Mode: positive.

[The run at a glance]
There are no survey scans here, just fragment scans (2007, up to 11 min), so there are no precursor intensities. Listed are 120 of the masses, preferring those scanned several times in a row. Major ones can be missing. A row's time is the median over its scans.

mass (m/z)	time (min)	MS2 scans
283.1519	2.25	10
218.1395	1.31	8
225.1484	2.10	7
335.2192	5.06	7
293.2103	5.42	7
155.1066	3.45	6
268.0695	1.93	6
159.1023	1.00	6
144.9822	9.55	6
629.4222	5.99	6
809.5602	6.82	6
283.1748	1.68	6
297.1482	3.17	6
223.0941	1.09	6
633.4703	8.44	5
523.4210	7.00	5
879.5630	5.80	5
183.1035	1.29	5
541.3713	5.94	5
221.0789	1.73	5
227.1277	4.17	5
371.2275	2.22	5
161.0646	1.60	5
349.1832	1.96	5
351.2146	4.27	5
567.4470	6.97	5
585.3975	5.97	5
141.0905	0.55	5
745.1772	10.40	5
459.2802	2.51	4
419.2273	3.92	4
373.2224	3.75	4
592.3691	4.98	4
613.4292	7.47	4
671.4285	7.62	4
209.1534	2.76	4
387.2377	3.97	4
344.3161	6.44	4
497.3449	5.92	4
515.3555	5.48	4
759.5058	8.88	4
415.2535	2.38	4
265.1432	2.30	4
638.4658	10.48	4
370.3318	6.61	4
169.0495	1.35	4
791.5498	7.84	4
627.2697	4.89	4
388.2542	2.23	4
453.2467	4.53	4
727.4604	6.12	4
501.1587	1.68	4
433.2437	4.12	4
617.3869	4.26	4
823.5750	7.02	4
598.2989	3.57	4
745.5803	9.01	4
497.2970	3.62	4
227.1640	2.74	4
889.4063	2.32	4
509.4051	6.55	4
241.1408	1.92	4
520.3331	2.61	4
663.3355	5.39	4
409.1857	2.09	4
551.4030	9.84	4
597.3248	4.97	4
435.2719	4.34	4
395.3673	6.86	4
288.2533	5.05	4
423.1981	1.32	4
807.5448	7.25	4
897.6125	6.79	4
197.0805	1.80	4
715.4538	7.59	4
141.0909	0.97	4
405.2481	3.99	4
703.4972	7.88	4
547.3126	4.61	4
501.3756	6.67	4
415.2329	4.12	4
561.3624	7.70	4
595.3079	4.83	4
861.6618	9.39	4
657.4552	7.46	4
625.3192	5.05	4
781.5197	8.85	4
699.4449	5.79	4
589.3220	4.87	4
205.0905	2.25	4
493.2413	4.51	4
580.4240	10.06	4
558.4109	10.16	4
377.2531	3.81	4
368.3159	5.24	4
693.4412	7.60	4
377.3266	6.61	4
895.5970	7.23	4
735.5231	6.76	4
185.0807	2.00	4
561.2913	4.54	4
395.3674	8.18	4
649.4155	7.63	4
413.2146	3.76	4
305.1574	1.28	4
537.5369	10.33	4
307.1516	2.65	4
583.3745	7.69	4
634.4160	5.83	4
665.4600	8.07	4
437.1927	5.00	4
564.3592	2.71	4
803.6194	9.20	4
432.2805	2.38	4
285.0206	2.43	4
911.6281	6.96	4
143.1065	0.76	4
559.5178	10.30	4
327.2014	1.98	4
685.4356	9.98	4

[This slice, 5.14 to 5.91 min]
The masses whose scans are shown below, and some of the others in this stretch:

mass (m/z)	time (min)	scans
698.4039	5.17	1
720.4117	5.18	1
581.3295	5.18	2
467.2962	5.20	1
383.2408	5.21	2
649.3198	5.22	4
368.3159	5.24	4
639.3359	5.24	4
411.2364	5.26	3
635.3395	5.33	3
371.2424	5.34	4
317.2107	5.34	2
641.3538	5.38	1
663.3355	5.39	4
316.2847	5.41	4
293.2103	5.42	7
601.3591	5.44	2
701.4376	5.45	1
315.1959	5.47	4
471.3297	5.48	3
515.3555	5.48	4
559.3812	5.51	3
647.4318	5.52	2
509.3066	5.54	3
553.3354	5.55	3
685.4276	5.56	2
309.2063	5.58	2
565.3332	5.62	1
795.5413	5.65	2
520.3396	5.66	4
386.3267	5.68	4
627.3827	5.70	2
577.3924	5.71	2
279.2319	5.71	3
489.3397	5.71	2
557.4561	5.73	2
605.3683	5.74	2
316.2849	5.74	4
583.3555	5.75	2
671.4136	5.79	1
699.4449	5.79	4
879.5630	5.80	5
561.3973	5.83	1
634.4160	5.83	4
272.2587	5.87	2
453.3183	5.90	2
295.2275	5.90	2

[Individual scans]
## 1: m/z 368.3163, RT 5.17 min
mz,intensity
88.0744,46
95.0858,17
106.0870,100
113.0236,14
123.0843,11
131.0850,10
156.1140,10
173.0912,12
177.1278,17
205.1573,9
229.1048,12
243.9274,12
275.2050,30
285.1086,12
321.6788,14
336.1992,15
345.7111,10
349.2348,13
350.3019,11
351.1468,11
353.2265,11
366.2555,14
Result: Small ions: 131.0850 C10H11+, 113.0236 C5H5O3+, 95.0858 C7H11+.

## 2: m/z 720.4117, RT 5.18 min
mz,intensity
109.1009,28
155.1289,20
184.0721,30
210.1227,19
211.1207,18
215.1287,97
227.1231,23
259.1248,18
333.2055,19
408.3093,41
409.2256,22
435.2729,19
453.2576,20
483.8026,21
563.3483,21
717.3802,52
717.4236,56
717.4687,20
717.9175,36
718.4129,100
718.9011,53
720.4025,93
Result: Small ions: 155.1289 C7H15N4+, 109.1009 C8H13+.

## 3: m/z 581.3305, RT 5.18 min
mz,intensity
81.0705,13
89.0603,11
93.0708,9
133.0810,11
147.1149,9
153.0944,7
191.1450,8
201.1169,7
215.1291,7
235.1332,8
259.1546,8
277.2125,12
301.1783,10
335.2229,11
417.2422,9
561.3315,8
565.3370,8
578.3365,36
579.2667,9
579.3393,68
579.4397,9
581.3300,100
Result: Tentative composition C26H54NaO10S+. This spectrum alone may not be enough to confirm it.

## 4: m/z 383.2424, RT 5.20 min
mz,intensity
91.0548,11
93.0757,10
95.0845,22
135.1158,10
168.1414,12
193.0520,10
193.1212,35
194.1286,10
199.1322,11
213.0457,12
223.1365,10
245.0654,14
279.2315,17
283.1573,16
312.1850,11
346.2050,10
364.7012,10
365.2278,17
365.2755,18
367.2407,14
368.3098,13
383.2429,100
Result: Tentative composition C21H35O6+.

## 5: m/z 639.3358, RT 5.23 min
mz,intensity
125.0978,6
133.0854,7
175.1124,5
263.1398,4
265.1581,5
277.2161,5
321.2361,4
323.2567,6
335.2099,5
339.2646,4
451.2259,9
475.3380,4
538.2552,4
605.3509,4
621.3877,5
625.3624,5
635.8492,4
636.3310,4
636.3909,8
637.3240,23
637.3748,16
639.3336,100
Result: Tentative composition C31H52NaO12+. This scan alone may not settle the call.

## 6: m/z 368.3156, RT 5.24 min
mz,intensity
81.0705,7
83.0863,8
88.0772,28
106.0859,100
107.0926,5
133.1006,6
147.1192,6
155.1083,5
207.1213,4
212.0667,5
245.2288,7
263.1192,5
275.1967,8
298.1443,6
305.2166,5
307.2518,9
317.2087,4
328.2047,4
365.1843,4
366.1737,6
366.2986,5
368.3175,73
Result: A weak lead: FA 18:2 amide of diethanolamine, C22H41NO3, [M+H]+. Confidence 0.58.
Peak formulas, by exact mass:
  368.3175 = C22H42NO3+ precursor
  133.1006 = C10H13+
  106.0859 = C4H12NO2+
  83.0863 = C6H11+
  81.0705 = C6H9+

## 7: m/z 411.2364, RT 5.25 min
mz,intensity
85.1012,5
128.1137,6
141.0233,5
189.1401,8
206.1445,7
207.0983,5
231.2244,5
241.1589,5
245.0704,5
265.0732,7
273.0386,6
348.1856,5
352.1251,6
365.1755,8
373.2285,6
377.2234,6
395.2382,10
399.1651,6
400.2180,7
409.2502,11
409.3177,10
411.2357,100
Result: Tentative composition C22H35O7+. This scan alone may not settle the call.

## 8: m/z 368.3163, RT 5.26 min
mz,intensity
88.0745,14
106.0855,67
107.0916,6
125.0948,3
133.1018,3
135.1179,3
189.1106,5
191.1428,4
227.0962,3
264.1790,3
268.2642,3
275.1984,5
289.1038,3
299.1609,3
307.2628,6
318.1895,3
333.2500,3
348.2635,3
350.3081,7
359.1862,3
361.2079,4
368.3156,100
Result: A weak lead: FA 18:2 amide of diethanolamine, C22H41NO3, [M+H]+. Confidence 0.58.
Peak formulas, by exact mass:
  368.3156 = C22H42NO3+ precursor
  307.2628 = C20H35O2+ (C2H7NO lost)
  268.2642 = C17H34NO+ (C5H8O2 lost)
  191.1428 = C13H19O+
  133.1018 = C10H13+
  106.0855 = C4H12NO2+

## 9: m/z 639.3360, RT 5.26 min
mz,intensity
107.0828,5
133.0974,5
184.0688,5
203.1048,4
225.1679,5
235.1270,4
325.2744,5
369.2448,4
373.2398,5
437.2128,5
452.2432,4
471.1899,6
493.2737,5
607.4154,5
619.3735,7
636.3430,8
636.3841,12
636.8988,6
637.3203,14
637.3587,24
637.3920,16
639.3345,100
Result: Tentative composition C31H52NaO12+. This scan alone may not settle the call.

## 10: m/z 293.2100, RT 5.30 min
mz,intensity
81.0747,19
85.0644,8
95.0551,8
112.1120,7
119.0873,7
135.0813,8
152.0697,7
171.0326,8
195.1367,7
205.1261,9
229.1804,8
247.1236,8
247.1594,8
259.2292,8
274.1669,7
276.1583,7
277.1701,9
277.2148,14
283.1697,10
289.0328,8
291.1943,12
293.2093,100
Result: Tentative composition C18H29O3+. This scan alone may not settle the call.

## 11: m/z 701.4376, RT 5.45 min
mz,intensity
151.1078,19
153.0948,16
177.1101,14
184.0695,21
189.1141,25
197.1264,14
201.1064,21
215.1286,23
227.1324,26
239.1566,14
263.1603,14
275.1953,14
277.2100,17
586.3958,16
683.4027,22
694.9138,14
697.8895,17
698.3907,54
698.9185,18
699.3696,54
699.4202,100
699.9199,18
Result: Small ions: 151.1078 C5H15N2O3+.

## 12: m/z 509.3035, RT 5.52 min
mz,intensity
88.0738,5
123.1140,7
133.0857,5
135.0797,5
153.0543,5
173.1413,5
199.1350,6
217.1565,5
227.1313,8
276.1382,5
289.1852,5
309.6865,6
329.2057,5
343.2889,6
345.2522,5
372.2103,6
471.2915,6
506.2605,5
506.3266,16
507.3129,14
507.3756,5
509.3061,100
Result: Small ions: 133.0857 C6H13O3+. Often a marker: 133.0857 (polyethylene glycol unit); isomers are possible.

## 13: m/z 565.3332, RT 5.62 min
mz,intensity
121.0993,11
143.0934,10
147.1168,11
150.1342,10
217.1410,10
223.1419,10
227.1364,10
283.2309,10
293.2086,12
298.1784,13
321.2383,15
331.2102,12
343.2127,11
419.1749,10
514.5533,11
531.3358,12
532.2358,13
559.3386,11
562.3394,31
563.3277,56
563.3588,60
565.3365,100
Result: Small ions: 147.1168 C11H15+.

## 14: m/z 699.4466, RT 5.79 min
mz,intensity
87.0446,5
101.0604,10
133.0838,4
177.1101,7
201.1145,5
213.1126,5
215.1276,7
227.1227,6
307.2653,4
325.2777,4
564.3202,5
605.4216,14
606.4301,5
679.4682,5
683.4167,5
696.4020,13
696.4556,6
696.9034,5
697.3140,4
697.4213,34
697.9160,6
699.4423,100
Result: Small ions: 101.0604 C5H9O2+, 87.0446 C4H7O2+.

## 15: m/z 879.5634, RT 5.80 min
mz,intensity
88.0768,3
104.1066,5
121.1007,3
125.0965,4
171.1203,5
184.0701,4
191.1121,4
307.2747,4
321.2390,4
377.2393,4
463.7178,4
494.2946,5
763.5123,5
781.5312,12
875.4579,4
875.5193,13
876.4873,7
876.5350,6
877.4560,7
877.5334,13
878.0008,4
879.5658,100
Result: Small ions: 125.0965 C8H13O+, 121.1007 C9H13+, 104.1066 C5H14NO+. Often a marker: 104.1066 (choline); isomers are possible.

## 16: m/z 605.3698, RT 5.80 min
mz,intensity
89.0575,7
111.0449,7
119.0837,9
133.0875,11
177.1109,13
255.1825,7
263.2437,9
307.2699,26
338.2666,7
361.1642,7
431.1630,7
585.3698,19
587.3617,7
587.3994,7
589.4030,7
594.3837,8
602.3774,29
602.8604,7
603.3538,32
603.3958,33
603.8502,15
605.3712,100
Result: Tentative composition C34H53O9+. This scan alone may not settle the call.

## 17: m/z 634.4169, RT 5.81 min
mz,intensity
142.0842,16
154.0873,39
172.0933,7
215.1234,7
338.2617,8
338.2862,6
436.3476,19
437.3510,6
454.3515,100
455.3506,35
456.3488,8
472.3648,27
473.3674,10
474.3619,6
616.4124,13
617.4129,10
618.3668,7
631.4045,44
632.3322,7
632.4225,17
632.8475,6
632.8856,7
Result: Losses from the precursor: C6H10O5 to 472.3648, C6H12O6 to 454.3515.

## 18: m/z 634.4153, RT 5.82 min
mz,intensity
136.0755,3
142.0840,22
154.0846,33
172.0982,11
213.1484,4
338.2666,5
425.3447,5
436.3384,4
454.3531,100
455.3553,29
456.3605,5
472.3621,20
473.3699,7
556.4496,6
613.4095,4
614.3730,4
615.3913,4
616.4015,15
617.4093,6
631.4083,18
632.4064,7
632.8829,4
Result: Tentative composition C31H57N5NaO7+. This ion alone may not settle the call. Confidence 0.52.
Peak formulas, by exact mass:
  616.4015 = C31H55N5NaO6+ (H2O lost)
  472.3621 = C25H47N5NaO2+ (C6H10O5 lost)
  425.3447 = C21H46N4NaO3+
  338.2666 = C18H37NNaO3+
  142.0840 = C5H13NNaO2+

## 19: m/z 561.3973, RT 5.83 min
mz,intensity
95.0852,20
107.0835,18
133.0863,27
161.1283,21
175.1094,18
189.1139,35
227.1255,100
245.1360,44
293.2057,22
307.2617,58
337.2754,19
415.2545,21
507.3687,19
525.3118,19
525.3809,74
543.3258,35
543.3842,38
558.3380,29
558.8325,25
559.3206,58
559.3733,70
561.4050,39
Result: Tentative composition C28H58NaO9+. This scan alone may not settle the call.

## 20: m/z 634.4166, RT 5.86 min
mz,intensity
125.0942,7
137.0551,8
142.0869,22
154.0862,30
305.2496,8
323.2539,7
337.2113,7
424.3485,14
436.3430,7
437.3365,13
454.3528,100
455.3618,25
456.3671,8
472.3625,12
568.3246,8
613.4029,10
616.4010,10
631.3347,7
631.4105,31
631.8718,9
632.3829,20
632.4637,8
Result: Losses from the precursor: C6H10O5 to 472.3625, C6H12O6 to 454.3528. Small ions: 154.0862 C8H12NO2+.

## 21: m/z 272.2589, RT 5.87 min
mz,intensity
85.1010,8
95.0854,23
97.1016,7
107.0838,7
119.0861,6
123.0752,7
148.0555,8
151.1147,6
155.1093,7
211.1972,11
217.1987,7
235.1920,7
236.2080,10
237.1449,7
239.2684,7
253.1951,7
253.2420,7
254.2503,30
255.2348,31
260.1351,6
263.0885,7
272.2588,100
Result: Ion formula C16H34NO2+; adduct and structure open.

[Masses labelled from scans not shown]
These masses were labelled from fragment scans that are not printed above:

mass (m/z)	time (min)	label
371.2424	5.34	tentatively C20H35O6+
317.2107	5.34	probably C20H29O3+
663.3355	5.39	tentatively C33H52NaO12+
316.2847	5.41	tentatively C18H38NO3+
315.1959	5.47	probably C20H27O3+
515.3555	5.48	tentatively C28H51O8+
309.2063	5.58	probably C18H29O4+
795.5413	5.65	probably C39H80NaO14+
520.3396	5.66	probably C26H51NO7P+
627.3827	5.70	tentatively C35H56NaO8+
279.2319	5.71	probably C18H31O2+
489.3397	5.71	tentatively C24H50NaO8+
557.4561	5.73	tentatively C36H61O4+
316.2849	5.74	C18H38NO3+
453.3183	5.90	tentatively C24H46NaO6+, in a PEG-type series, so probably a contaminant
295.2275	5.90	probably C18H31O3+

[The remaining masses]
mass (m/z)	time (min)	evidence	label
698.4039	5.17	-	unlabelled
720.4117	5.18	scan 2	unlabelled
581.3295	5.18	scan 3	tentatively C26H54NaO10S+
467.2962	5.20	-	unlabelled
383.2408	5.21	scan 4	tentatively C21H35O6+
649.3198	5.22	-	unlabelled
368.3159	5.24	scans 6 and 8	tentatively FA 18:2 amide of diethanolamine, C22H41NO3 [M+H]+, usually a lab contaminant
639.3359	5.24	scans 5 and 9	tentatively C31H52NaO12+
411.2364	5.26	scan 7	tentatively C22H35O7+
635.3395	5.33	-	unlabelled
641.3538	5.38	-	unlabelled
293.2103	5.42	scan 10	tentatively C18H29O3+
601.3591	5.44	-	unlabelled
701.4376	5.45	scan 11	unlabelled
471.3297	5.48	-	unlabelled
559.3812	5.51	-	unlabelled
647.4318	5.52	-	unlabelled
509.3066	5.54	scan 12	unlabelled
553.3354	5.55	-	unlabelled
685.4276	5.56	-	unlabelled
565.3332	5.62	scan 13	unlabelled
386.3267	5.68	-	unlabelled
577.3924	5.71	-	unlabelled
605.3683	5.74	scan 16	tentatively C34H53O9+
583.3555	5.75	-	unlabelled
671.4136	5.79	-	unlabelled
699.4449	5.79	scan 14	unlabelled
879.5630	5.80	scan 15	unlabelled
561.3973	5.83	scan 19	tentatively C28H58NaO9+
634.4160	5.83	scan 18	tentatively C31H57N5NaO7+
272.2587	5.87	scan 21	probably C16H34NO2+